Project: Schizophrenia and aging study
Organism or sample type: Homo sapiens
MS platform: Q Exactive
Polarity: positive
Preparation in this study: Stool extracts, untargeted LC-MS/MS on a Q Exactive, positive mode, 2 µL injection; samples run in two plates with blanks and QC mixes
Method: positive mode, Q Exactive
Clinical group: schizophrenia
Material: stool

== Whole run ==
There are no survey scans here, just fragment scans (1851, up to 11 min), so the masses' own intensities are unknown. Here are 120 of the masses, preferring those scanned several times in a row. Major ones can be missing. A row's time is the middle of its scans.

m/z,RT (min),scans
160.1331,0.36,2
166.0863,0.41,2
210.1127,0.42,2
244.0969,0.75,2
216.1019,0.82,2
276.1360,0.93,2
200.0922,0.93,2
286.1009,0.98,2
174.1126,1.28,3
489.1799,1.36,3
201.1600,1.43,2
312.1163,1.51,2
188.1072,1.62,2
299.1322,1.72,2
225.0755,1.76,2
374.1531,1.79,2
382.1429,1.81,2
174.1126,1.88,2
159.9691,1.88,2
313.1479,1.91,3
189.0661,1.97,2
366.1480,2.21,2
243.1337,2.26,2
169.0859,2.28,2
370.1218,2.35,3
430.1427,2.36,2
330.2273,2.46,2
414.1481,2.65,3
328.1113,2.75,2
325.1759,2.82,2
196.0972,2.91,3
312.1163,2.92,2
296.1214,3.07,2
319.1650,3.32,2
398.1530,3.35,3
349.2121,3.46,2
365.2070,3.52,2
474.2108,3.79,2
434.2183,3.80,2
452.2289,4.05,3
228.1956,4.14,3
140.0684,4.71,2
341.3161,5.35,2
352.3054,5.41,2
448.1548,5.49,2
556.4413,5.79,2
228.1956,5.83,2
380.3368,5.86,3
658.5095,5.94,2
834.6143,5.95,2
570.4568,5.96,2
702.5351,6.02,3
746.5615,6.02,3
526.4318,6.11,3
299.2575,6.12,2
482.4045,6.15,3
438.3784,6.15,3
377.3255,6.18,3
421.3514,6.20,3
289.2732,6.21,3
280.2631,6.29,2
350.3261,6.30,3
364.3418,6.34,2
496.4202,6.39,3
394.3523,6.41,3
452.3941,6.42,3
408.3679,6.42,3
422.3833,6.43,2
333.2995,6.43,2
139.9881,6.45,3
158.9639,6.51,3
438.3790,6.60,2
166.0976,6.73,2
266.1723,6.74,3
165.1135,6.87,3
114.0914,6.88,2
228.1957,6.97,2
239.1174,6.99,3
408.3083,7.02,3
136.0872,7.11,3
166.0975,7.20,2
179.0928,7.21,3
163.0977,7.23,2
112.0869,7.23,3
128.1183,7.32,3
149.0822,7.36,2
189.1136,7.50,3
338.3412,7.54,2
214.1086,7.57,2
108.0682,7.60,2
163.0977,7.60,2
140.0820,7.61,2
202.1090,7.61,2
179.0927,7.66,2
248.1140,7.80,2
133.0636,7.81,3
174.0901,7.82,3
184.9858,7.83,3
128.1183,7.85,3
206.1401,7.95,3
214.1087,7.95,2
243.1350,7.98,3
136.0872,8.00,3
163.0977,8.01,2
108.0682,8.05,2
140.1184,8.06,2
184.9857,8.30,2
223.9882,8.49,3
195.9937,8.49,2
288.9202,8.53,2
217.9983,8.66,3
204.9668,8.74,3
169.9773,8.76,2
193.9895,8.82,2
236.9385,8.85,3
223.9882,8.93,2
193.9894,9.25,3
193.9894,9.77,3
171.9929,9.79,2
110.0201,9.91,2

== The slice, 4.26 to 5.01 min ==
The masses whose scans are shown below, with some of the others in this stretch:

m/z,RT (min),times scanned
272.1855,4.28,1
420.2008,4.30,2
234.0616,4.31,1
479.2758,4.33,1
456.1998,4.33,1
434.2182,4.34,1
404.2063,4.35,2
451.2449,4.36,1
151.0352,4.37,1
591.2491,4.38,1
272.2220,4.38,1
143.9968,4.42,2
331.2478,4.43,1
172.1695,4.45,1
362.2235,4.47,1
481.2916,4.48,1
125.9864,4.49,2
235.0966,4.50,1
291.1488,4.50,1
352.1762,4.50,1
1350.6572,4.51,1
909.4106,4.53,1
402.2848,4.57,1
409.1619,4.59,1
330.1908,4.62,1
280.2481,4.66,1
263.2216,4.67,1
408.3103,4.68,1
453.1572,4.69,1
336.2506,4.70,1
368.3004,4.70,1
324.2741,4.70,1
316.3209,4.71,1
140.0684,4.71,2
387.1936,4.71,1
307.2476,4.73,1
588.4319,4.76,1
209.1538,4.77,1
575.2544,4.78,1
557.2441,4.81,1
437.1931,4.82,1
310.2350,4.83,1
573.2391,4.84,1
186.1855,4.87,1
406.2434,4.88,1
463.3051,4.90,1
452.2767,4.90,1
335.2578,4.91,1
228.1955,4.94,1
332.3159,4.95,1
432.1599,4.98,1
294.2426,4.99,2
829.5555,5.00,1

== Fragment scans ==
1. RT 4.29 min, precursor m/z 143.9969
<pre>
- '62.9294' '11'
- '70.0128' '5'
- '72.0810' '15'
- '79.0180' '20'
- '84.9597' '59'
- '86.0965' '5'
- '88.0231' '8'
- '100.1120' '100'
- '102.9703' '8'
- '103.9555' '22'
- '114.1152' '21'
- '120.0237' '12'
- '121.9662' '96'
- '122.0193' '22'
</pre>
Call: Small ions: 79.0180 C5H3O+.

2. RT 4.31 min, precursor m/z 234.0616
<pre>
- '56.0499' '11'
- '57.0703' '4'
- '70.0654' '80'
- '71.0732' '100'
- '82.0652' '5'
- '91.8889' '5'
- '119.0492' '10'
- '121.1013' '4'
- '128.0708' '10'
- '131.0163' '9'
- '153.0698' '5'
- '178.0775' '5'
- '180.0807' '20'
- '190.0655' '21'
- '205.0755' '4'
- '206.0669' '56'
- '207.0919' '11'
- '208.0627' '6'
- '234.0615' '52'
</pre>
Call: Precursor loses CO to 206.0669. Small ions: 128.0708 C6H10NO2+, 70.0654 C4H8N+, 56.0499 C3H6N+. Tentative formulas, best first: C9H16NO2S2+ 0.63. The first would be C9H15NO2S2 as [M+H]+.

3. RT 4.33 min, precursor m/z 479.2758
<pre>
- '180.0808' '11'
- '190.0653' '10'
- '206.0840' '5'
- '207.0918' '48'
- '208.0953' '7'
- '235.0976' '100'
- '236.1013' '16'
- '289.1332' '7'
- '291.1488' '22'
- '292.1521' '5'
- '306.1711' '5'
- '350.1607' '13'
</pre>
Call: C26H35N6O3+; most likely C26H31N5O3 as [M+NH4]+. No structure assigned. Confidence 0.89. Likely class: Benzene and substituted derivatives.
Structure candidates for C26H31N5O3 [M+NH4]+, most likely first:
Abitesartan, CCCCC(=O)N(Cc1ccc(-c2ccccc2-c2nn[nH]n2)cc1)CC1(C(=O)O)CCCC1 0.44
other 0.56

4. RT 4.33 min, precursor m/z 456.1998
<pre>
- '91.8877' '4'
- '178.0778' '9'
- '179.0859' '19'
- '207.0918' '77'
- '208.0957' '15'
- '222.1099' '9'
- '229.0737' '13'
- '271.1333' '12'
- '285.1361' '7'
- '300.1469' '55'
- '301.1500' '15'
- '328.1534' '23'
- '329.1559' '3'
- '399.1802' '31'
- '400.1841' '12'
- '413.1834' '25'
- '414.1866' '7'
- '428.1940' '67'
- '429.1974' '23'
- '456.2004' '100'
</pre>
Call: Tentatively CCC=CC(=O)N(Cc1ccc(-c2ccccc2-c2nn[nH]n2)cc1)C(C(=O)O)C(C)C or a related isomer (C24H27N5O3, [M+Na]+). Confidence 0.50.
Structure candidates for C24H27N5O3 [M+Na]+, most likely first:
CCC=CC(=O)N(Cc1ccc(-c2ccccc2-c2nn[nH]n2)cc1)C(C(=O)O)C(C)C 0.32
other 0.68

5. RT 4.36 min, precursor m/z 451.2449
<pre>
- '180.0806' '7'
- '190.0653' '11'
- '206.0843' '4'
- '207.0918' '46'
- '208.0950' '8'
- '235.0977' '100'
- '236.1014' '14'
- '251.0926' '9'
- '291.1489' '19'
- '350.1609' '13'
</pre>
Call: Tentatively CCCCC(=O)N(Cc1ccc(-c2ccccc2-c2nn[nH]n2)cc1)C(C(=O)O)C(C)(C)N or a related isomer (C24H30N6O3, [M+H]+). Confidence 0.51.

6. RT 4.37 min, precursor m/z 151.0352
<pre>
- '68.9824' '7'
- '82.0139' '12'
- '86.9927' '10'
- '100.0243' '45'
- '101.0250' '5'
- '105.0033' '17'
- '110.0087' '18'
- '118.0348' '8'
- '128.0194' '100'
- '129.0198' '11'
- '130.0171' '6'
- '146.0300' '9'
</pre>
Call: Reads as magnesium adduct ion (MgC5H7N2O2+). Confidence 0.79.

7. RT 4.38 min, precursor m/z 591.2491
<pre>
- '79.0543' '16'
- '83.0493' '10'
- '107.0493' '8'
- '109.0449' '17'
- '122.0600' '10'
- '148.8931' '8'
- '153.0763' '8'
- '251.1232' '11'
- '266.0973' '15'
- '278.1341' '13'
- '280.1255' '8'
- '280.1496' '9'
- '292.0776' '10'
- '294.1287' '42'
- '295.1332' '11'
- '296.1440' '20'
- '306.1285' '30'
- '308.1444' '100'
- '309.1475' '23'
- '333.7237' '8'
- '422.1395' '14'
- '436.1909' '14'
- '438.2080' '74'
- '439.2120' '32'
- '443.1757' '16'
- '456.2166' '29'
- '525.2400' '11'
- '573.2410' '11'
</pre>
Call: C33H36FN2O7+; most likely C33H35FN2O7 as [M+H]+. No structure assigned. Confidence 0.92.

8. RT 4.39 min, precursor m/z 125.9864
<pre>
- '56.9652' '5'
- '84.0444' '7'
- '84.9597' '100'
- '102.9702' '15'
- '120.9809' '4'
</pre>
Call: Reads as calcium adduct ion (CaC3H4NO2+). Confidence 0.65.

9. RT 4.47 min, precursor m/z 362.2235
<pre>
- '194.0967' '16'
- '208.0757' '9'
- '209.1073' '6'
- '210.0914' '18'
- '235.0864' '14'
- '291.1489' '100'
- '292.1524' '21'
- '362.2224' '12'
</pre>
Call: Tentative formulas, best first: C23H28N3O+ 0.60. The first would be C23H27N3O as [M+H]+.

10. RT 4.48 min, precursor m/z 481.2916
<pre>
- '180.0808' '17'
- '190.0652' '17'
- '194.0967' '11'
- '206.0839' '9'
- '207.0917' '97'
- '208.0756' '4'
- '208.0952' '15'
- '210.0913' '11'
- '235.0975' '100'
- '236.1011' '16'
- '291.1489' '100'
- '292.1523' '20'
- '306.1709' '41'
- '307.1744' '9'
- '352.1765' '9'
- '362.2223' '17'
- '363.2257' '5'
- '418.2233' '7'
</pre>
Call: C26H37N6O3+; most likely C26H33N5O3 as [M+NH4]+. No structure assigned. Confidence 0.92. Likely class: Carboxylic acids and derivatives.
Structure candidates for C26H33N5O3 [M+NH4]+, most likely first:
CCCCC(=O)N(Cc1ccc(-c2ccccc2-c2nn[nH]n2)cc1)C(C(=O)OCC)C(C)C 0.48
CCCCC(=O)N(Cc1ccc(-c2ccccc2-c2nn[nH]n2)cc1)C(CCC)C(=O)OCC 0.03
other 0.49

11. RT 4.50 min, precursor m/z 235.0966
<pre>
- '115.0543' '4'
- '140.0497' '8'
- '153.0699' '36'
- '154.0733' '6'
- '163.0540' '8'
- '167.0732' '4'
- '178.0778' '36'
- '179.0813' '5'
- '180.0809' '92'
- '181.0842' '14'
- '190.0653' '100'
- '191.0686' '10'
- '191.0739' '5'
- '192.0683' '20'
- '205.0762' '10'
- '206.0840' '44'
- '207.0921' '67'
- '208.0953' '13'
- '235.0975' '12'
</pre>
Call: C14H11N4+; most likely C14H10N4 as [M+H]+. No structure assigned.

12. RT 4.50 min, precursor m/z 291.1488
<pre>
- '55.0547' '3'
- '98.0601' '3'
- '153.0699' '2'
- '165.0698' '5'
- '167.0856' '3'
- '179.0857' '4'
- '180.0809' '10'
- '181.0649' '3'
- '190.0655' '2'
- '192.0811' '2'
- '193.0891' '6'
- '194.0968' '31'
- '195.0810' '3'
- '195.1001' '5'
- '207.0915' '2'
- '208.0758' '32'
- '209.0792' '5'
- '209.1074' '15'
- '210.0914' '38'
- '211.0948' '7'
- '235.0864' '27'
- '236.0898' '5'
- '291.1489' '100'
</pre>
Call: Precursor ion composition C19H19N2O+; no structure assigned.

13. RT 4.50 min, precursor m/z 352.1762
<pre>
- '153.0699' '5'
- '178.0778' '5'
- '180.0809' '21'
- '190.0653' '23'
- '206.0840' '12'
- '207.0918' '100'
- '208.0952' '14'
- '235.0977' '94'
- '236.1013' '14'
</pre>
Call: Tentatively CC(C)C(NCc1ccc(-c2ccccc2-c2nn[nH]n2)cc1)C(=O)O or a related isomer (C19H21N5O2, [M+H]+). Confidence 0.53. Likely class: Carboxylic acids and derivatives.
Structure candidates for C19H21N5O2 [M+H]+, most likely first:
CC(C)C(NCc1ccc(-c2ccccc2-c2nn[nH]n2)cc1)C(=O)O 0.43
other 0.57

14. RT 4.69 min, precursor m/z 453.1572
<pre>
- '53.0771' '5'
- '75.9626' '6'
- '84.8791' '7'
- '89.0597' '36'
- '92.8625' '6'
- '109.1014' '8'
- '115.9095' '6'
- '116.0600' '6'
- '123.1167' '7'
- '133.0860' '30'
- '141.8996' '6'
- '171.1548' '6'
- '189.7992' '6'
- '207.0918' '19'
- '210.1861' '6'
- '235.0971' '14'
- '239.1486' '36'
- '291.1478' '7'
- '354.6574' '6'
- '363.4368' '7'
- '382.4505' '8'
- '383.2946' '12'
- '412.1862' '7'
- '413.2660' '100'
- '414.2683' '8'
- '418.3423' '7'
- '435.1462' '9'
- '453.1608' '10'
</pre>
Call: Small ions: 133.0860 C6H13O3+, 123.1167 C9H15+, 109.1014 C8H13+, 89.0597 C4H9O2+.

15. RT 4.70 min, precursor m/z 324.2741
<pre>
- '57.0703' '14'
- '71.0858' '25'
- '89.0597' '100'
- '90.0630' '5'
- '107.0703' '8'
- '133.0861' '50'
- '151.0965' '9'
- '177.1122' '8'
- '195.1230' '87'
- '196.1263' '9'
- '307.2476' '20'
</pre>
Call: Precursor loses NH3 to 307.2476. Tentatively CCCCCCCCOCCOCCOCCOCCO (C16H34O5, [M+NH4]+). Confidence 0.64. Likely class: Organooxygen compounds.
Structure candidates for C16H34O5 [M+NH4]+, most likely first:
CCCCCCCCOCCOCCOCCOCCO 0.64
other 0.36

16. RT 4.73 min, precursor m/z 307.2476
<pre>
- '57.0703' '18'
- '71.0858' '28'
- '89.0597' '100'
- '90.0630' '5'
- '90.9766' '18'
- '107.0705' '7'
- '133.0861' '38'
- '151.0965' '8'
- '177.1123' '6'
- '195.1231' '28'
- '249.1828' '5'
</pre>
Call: Elutes with scan 15, and together they fit one molecule, C16H34O5, as [M+NH4]+ there and [M+H]+ here. That would make the ion C16H35O5+.

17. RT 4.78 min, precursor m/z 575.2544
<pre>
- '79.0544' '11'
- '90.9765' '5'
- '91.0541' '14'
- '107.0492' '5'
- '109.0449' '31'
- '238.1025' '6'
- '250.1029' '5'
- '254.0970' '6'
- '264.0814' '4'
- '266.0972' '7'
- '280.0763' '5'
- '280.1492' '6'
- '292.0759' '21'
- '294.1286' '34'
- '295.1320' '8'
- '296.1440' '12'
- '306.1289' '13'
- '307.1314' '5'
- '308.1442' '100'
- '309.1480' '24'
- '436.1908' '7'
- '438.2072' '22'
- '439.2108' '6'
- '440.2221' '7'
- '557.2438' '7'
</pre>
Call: C33H36FN2O6+; most likely C33H35FN2O6 as [M+H]+. No structure assigned. Confidence 0.95.

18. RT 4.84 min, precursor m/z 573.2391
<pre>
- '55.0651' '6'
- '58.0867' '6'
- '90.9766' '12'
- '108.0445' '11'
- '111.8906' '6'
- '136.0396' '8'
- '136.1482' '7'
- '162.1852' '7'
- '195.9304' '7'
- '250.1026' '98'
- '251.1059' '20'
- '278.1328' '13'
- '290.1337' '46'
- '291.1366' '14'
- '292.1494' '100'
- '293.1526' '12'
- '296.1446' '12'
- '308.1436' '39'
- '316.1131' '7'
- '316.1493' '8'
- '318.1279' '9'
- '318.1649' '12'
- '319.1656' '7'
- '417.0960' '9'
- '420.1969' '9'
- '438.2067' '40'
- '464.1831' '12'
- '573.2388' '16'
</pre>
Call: C33H34FN2O6+; most likely C33H33FN2O6 as [M+H]+. No structure assigned. Confidence 0.95.

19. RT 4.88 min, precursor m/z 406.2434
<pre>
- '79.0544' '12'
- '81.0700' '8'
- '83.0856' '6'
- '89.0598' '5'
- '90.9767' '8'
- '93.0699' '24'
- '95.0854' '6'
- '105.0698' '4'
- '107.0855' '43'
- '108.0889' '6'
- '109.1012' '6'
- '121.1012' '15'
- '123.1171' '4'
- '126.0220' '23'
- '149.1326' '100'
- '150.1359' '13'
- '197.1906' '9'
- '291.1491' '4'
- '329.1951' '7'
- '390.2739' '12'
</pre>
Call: C19H36NO8+; most likely C19H32O8 as [M+NH4]+. No structure assigned. Confidence 0.94. Likely class: Carboxylic acids and derivatives.

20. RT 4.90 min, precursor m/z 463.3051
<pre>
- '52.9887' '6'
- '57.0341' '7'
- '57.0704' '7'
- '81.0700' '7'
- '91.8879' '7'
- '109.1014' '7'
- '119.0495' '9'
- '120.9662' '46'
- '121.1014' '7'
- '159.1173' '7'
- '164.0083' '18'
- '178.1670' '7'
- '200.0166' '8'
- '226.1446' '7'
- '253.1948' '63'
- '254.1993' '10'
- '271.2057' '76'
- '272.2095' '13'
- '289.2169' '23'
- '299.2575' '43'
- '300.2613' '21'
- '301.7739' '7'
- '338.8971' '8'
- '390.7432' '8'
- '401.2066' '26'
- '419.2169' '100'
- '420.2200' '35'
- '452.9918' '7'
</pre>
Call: Best ion formula, uncertain: C27H43O6+. Much of the strong signal is not assigned to this ion.

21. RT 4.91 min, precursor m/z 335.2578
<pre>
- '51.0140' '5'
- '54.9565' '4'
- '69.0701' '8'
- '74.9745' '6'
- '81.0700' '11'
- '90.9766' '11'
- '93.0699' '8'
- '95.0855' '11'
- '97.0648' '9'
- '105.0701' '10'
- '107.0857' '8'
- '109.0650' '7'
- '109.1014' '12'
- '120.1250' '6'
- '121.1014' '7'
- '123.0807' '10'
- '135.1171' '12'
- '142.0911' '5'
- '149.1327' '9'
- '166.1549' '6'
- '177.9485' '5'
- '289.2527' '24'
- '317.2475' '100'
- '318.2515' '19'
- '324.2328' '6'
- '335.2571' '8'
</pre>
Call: Ion formula C21H35O3+; adduct and structure open. Confidence 0.98.

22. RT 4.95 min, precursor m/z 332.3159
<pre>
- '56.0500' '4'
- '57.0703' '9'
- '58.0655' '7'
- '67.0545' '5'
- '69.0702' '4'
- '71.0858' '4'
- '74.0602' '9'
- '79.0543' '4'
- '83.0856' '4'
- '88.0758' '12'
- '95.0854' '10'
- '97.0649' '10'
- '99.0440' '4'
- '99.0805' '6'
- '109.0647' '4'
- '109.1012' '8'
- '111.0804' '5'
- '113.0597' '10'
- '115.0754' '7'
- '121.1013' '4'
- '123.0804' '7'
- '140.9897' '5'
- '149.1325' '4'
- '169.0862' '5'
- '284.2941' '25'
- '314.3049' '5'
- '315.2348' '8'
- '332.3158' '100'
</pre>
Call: Best ion formula, uncertain: C19H42NO3+. Confidence 0.90.

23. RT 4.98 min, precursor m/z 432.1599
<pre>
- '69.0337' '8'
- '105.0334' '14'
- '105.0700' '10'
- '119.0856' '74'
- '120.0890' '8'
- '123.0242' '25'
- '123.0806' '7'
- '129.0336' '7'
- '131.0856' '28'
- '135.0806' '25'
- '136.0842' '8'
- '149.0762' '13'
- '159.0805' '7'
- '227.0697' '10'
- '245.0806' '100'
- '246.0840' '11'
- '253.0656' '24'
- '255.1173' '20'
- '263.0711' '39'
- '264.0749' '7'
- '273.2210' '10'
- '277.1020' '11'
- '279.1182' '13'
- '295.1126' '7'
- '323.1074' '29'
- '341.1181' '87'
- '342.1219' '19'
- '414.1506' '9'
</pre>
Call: Best ion formula, uncertain: C26H23FNO4+. This scan alone may not settle the call. Confidence 0.76.

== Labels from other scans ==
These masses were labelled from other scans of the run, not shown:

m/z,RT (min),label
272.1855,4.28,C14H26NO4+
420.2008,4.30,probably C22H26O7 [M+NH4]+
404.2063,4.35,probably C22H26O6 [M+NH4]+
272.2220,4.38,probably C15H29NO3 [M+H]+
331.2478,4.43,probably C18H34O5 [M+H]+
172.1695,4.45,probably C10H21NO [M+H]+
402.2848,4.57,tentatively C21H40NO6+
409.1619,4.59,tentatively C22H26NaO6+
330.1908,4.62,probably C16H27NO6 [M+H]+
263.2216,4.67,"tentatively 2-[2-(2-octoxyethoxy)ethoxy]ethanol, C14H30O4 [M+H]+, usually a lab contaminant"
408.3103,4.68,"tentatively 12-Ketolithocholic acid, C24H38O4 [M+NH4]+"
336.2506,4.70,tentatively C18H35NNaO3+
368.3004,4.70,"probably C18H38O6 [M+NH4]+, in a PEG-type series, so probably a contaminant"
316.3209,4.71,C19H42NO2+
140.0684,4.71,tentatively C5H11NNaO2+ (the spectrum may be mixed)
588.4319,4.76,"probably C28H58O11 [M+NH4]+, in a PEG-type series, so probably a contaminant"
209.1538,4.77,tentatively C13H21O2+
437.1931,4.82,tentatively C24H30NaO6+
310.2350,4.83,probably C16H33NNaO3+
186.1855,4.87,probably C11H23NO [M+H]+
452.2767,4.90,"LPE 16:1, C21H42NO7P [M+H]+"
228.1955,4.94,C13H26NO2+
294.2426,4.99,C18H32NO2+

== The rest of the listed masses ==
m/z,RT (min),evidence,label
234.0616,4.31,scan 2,unassigned
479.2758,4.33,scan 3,probably C26H31N5O3 [M+NH4]+
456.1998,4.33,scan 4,"tentatively CCC=CC(=O)N(Cc1ccc(-c2ccccc2-c2nn[nH]n2)cc1)C(C(=O)O)C(C)C or an isomer, C24H27N5O3 [M+Na]+"
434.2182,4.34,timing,probably [M+H]+ of the molecule that gives 456.1998 (C24H27N5O3)
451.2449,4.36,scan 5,"tentatively CCCCC(=O)N(Cc1ccc(-c2ccccc2-c2nn[nH]n2)cc1)C(C(=O)O)C(C)(C)N or an isomer, C24H30N6O3 [M+H]+"
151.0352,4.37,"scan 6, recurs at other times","probably a magnesium adduct ion (perhaps background, or a peak's tail)"
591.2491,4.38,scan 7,probably C33H35FN2O7 [M+H]+
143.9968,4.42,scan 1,unassigned
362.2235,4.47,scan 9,unassigned
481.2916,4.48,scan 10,probably C26H33N5O3 [M+NH4]+
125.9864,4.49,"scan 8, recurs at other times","probably a calcium adduct ion (perhaps background, or a peak's tail)"
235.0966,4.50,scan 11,probably C14H10N4 [M+H]+
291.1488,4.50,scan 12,C19H19N2O+
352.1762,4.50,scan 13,"tentatively CC(C)C(NCc1ccc(-c2ccccc2-c2nn[nH]n2)cc1)C(=O)O or an isomer, C19H21N5O2 [M+H]+"
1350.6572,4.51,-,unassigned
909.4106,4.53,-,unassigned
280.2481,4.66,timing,"probably [M+NH4]+ of the molecule that gives 263.2216 (tentatively 2-[2-(2-octoxyethoxy)ethoxy]ethanol), usually a lab contaminant"
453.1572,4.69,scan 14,unassigned
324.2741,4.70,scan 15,"tentatively CCCCCCCCOCCOCCOCCOCCO, C16H34O5 [M+NH4]+, usually a lab contaminant"
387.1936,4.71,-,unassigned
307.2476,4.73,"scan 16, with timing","probably [M+H]+ of the molecule that gives 324.2741 (tentatively CCCCCCCCOCCOCCOCCOCCO), usually a lab contaminant"
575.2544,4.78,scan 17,probably C33H35FN2O6 [M+H]+
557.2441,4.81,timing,probably [M+H-H2O]+ of the molecule that gives 575.2544 (C33H35FN2O6)
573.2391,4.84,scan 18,probably C33H33FN2O6 [M+H]+
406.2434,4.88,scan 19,probably C19H32O8 [M+NH4]+
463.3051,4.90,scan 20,tentatively C27H43O6+ (the spectrum may be mixed)
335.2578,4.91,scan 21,C21H35O3+
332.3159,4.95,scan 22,tentatively C19H42NO3+
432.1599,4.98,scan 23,tentatively C26H23FNO4+
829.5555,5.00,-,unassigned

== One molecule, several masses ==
- At 4.33 min, 2 masses probably come from one molecule, tentatively CCC=CC(=O)N(Cc1ccc(-c2ccccc2-c2nn[nH]n2)cc1)C(C(=O)O)C(C)C or an isomer (C24H27N5O3): 456.1998 [M+Na]+ and 434.2182 [M+H]+.
- At 4.67 min, 2 masses probably come from one molecule, tentatively 2-[2-(2-octoxyethoxy)ethoxy]ethanol (C14H30O4), usually a lab contaminant: 263.2216 [M+H]+ and 280.2481 [M+NH4]+.
- At 4.70 min, 2 masses probably come from one molecule, tentatively CCCCCCCCOCCOCCOCCOCCO (C16H34O5), usually a lab contaminant: 324.2741 [M+NH4]+ and 307.2476 [M+H]+.
- At 4.78 min, 2 masses probably come from one molecule, C33H35FN2O6: 575.2544 [M+H]+ and 557.2441 [M+H-H2O]+.